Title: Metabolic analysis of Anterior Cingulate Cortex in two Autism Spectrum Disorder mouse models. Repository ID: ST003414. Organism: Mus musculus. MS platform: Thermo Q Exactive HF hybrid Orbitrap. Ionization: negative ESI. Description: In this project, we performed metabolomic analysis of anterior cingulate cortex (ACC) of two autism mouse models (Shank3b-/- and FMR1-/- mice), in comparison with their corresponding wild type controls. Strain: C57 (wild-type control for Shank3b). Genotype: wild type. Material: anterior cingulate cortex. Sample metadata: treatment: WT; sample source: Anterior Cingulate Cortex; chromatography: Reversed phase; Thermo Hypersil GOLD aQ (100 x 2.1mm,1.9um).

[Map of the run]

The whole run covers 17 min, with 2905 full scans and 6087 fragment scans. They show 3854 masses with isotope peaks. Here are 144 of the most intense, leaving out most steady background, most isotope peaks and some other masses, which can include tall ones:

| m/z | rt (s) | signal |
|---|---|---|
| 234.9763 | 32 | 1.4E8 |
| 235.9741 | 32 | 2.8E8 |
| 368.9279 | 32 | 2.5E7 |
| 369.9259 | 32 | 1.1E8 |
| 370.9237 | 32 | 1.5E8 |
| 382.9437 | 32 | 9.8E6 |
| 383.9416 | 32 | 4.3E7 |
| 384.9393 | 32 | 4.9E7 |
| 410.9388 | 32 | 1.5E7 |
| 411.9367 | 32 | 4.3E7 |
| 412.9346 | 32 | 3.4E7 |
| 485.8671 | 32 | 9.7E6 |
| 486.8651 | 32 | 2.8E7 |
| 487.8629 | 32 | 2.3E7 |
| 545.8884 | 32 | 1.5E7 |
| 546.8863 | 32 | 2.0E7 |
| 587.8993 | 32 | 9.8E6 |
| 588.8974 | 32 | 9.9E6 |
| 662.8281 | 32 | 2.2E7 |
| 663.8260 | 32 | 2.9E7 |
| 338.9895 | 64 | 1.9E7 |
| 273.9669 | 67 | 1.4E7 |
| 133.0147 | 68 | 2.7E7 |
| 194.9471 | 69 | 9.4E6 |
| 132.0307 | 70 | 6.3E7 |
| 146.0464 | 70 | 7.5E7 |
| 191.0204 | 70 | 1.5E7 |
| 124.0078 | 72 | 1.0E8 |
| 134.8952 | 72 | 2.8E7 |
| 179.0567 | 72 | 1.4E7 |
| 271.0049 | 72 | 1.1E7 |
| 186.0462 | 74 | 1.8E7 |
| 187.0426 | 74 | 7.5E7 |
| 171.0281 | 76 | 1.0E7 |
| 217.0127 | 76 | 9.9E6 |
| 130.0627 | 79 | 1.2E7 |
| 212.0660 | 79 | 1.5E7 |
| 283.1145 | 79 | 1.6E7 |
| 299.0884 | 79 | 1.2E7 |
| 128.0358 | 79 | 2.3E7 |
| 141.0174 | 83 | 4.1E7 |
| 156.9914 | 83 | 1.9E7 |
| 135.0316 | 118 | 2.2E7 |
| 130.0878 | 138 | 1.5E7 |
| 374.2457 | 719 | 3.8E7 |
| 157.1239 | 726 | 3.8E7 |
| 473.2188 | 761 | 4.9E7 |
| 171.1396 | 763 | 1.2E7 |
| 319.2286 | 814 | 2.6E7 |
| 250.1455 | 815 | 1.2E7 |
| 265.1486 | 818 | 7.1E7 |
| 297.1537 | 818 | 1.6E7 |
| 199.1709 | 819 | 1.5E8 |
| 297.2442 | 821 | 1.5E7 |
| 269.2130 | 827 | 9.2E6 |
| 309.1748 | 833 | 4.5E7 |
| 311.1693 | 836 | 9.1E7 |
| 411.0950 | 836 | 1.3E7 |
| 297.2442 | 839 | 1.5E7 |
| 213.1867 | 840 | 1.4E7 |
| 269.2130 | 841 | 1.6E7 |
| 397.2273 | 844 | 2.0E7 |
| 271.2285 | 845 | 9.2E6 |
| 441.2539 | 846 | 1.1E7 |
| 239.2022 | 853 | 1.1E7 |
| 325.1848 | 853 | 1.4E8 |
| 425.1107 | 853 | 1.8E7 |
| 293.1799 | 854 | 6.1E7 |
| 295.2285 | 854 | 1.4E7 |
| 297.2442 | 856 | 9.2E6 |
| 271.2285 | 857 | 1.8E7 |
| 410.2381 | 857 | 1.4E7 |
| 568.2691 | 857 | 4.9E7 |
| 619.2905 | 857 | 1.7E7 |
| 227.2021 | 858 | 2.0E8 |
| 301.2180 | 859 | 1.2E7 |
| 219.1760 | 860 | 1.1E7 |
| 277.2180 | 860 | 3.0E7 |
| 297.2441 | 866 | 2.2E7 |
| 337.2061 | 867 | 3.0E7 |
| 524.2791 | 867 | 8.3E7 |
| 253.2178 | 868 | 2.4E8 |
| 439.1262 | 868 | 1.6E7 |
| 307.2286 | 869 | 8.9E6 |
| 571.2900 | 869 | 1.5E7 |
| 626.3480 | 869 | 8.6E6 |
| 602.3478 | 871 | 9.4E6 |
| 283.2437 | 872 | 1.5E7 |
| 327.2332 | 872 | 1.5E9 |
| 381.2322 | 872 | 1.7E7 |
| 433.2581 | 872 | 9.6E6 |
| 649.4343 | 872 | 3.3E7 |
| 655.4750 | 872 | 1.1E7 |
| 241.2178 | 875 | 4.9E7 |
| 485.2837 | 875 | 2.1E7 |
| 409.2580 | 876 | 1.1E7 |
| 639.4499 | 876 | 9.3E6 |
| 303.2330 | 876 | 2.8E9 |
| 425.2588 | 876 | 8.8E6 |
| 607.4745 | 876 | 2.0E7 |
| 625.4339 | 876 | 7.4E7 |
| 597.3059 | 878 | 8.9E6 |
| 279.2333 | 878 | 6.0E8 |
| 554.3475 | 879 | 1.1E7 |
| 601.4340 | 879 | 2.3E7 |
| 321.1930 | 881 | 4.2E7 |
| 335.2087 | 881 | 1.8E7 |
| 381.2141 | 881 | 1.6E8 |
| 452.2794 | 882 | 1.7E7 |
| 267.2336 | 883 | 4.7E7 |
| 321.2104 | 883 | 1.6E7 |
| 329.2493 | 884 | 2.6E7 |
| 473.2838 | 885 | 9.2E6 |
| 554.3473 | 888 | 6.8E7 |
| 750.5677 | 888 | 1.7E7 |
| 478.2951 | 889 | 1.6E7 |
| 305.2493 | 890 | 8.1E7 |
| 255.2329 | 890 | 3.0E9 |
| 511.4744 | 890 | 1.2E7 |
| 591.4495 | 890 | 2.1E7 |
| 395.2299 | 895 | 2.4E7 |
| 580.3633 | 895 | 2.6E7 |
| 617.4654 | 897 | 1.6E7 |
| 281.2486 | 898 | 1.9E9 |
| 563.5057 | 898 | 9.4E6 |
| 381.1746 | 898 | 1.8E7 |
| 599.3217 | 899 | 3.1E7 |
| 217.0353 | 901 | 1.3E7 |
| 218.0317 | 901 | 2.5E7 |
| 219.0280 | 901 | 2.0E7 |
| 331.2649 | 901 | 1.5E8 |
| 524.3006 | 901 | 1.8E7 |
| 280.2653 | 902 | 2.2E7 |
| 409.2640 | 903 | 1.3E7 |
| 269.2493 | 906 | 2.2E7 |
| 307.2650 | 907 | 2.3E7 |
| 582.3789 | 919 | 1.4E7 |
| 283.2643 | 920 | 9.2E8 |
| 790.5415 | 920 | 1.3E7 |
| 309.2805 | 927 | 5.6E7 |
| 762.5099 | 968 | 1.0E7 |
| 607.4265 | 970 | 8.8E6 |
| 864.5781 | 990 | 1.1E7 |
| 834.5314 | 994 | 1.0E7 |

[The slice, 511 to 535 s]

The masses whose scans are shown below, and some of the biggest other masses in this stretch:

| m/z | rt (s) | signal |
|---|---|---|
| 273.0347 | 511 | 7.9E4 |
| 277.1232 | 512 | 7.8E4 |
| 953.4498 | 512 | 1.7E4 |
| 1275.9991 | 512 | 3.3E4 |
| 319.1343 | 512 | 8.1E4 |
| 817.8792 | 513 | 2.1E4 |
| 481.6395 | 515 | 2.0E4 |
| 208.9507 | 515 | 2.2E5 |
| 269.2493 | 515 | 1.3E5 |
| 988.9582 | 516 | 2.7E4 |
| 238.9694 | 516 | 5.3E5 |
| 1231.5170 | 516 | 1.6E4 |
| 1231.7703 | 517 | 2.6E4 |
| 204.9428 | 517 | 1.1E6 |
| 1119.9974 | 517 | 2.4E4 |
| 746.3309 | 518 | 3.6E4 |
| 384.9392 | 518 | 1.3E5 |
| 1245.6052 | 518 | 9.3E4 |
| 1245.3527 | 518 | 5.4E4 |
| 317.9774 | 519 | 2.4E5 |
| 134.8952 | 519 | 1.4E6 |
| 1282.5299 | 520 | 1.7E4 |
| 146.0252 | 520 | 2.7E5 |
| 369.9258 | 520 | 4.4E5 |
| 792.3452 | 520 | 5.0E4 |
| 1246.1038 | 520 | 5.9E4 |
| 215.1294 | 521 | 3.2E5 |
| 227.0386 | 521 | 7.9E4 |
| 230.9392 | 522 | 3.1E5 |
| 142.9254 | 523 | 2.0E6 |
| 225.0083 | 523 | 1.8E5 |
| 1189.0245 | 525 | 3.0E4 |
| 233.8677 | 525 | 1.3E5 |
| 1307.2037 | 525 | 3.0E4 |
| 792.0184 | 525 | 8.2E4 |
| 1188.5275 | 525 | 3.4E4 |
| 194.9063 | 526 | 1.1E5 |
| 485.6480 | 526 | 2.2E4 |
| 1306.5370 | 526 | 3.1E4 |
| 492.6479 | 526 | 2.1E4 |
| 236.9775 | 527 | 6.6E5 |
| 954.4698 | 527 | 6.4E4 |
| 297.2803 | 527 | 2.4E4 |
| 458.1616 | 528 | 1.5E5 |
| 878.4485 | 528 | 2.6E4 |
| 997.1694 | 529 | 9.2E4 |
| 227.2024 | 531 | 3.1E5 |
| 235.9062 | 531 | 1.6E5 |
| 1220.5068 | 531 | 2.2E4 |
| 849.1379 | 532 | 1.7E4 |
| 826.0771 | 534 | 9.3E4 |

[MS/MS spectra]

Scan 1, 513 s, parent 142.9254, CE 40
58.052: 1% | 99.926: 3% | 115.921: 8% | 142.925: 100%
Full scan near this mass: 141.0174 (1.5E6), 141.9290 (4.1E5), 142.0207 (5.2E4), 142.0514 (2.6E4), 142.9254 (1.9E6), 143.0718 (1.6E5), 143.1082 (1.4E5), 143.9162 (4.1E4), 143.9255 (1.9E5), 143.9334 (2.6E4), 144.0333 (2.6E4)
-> Ion formula probably C3BrN2-. A better scan would help confirm this.

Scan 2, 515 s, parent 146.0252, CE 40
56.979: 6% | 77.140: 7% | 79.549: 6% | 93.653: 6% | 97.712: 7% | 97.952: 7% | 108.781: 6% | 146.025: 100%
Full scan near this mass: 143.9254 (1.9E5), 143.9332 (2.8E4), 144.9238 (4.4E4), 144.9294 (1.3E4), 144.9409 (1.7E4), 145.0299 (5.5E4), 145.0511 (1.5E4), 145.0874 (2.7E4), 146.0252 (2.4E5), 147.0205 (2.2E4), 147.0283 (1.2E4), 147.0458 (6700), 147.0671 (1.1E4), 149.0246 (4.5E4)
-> Ion formula probably C8H4NO2-. A better scan would help confirm this.

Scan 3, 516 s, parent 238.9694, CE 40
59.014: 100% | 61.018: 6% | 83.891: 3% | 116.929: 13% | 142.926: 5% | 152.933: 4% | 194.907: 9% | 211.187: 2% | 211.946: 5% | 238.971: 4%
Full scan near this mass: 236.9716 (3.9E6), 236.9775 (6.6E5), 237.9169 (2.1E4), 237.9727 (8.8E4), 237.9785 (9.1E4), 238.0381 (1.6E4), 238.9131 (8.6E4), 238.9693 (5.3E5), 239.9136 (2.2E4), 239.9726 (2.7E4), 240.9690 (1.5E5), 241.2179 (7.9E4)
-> Ranked ion formulas (unconfirmed): C6H7O6S2- 0.43.

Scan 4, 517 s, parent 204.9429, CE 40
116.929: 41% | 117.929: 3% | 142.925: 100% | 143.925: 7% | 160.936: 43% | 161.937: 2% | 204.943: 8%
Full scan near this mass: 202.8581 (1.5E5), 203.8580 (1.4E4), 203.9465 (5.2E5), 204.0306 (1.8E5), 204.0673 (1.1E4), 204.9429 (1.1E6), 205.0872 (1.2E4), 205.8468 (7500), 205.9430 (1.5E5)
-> Reads as inorganic or metal-containing ion.

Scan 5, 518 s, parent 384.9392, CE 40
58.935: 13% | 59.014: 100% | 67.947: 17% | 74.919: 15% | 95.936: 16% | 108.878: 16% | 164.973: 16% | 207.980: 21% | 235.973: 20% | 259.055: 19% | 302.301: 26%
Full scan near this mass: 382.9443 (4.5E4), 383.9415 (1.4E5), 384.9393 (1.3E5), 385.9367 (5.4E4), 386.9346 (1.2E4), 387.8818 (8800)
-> Reads as inorganic or metal-containing ion.

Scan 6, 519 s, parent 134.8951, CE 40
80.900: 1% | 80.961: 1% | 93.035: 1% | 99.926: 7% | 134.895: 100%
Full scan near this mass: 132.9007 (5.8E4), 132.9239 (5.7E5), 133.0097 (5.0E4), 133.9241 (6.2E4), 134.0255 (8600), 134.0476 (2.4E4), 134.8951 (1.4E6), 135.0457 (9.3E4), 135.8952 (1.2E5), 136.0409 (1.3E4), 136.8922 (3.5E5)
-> Reads as inorganic or metal-containing ion. A better scan would help confirm this.

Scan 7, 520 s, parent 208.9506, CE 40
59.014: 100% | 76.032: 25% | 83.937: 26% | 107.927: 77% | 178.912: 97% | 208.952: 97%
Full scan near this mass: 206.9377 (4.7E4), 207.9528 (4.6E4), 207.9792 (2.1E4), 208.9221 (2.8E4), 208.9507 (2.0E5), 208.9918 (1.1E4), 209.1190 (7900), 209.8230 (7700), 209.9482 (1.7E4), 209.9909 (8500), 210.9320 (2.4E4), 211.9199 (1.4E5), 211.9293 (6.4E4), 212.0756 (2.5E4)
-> Reads as inorganic or metal-containing ion.

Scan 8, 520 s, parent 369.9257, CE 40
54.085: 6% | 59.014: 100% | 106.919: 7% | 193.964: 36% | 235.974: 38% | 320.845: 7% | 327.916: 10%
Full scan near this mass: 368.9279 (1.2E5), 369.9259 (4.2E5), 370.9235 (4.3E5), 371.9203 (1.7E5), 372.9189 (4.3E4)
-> Reads as inorganic or metal-containing ion.

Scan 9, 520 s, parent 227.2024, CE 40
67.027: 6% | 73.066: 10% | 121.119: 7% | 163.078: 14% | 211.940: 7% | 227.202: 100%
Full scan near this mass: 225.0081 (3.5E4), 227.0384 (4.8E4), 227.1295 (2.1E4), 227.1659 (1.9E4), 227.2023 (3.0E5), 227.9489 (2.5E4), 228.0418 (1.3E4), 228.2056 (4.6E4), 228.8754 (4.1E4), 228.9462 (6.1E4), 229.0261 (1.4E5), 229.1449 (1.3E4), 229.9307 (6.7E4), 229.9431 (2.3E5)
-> Ion formula C14H27O2-; adduct and structure open.

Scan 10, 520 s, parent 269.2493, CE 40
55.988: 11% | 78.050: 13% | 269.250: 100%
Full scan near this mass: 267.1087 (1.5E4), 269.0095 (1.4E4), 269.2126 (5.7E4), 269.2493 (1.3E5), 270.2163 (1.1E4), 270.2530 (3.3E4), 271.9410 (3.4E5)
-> Ion formula probably C17H33O2-. A better scan would help confirm this.

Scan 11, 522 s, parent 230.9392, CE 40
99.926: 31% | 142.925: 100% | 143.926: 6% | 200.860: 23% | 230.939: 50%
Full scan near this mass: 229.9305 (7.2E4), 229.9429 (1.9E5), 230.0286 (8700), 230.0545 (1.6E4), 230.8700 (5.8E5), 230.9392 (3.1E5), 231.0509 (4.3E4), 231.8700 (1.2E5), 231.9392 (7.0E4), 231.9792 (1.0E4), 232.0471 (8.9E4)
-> Reads as inorganic or metal-containing ion. The spectrum may be mixed.

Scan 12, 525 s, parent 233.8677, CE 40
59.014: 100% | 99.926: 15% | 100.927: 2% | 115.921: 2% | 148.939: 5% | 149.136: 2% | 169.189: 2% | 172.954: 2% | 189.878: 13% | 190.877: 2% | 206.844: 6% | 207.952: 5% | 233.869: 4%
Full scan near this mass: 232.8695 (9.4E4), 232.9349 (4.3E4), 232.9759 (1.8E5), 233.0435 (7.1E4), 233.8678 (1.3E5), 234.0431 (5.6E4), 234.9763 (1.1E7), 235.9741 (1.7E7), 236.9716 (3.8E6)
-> Reads as inorganic or metal-containing ion.

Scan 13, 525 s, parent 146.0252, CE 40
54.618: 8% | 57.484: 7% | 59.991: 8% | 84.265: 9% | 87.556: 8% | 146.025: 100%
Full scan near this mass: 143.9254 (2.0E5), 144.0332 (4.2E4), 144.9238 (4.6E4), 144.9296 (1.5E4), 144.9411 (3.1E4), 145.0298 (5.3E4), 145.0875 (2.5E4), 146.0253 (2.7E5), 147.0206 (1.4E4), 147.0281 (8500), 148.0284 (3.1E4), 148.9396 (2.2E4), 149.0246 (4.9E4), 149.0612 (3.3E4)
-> Ion formula C8H4NO2-; adduct and structure open. A better scan would help confirm this.

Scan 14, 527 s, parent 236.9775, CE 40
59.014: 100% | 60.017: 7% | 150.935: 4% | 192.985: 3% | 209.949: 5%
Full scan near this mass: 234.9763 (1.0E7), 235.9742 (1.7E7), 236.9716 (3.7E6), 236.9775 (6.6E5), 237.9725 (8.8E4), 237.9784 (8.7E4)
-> Ranked ion formulas (unconfirmed): C7H10BrO4- 0.11. The spectrum may be mixed.

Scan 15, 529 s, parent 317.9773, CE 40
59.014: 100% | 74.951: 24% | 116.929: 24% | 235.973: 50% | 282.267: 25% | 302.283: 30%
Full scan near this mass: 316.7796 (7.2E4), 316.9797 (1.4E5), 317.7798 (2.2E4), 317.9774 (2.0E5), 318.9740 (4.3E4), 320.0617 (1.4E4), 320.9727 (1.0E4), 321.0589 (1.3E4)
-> Reads as salt cluster ion (C6H11NO8PNaK-). A better scan would help confirm this.

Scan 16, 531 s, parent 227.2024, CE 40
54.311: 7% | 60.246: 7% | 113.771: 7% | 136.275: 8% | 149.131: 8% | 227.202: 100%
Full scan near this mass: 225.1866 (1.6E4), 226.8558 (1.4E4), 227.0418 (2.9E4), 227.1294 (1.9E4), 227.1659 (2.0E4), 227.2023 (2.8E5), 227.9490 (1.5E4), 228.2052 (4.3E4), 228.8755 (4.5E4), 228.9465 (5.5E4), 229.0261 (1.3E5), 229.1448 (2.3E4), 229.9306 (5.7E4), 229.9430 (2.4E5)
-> Ion formula probably C14H27O2-. A better scan would help confirm this.

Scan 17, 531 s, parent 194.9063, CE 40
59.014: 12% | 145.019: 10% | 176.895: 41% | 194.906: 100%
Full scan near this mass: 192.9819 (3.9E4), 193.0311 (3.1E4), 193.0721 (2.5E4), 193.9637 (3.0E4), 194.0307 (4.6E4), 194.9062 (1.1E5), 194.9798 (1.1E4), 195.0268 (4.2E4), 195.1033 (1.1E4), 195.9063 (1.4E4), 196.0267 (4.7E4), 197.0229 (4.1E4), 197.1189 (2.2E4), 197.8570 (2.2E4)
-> Reads as inorganic or metal-containing ion. A better scan would help confirm this.

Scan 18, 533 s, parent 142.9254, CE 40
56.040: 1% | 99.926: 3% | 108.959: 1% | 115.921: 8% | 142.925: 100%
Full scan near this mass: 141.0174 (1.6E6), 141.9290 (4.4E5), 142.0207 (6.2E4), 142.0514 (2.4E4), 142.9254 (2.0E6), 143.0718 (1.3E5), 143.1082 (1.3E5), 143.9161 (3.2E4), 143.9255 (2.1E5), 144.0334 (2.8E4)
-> Ion formula probably C3BrN2-. A better scan would help confirm this.

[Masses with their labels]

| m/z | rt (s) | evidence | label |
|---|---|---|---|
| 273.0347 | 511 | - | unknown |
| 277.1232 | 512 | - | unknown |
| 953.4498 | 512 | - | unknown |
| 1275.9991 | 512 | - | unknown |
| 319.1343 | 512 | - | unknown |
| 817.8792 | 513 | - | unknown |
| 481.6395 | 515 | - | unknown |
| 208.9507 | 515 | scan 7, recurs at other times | probably an inorganic or metal-containing ion (perhaps background, or a peak's tail) |
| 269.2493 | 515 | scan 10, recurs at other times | tentatively C17H33O2- (perhaps background, or a peak's tail) |
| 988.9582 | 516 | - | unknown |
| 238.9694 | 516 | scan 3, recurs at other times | unknown (perhaps background, or a peak's tail) |
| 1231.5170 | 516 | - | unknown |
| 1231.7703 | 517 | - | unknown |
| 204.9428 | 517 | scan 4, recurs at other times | probably an inorganic or metal-containing ion (perhaps background, or a peak's tail) |
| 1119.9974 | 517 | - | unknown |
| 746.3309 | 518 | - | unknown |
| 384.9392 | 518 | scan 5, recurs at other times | probably an inorganic or metal-containing ion (perhaps background, or a peak's tail) |
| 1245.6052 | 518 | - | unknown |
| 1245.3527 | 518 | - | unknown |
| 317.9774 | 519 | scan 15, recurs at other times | probably a salt cluster ion (perhaps background, or a peak's tail) |
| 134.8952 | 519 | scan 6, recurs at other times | probably an inorganic or metal-containing ion (perhaps background, or a peak's tail) |
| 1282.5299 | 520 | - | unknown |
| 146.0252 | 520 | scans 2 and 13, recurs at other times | tentatively C8H4NO2- (perhaps background, or a peak's tail) |
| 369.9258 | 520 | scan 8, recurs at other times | probably an inorganic or metal-containing ion (perhaps background, or a peak's tail) |
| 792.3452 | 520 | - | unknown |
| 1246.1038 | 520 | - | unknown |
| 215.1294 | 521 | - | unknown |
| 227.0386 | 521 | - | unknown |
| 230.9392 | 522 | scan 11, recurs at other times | probably an inorganic or metal-containing ion (perhaps background, or a peak's tail) |
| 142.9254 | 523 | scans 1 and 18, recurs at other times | tentatively C3BrN2- (perhaps background, or a peak's tail) |
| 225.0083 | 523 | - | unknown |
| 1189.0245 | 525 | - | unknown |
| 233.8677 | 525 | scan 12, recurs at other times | probably an inorganic or metal-containing ion (perhaps background, or a peak's tail) |
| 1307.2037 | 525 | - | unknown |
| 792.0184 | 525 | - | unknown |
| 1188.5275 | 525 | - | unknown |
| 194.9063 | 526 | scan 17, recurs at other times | probably an inorganic or metal-containing ion (perhaps background, or a peak's tail) |
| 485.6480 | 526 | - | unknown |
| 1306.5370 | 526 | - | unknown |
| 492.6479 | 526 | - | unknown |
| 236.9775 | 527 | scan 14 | unknown |
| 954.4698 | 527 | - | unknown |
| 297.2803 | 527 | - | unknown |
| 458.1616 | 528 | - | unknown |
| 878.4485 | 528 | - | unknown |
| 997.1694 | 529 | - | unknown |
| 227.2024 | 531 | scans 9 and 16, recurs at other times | probably C14H27O2- (perhaps background, or a peak's tail) |
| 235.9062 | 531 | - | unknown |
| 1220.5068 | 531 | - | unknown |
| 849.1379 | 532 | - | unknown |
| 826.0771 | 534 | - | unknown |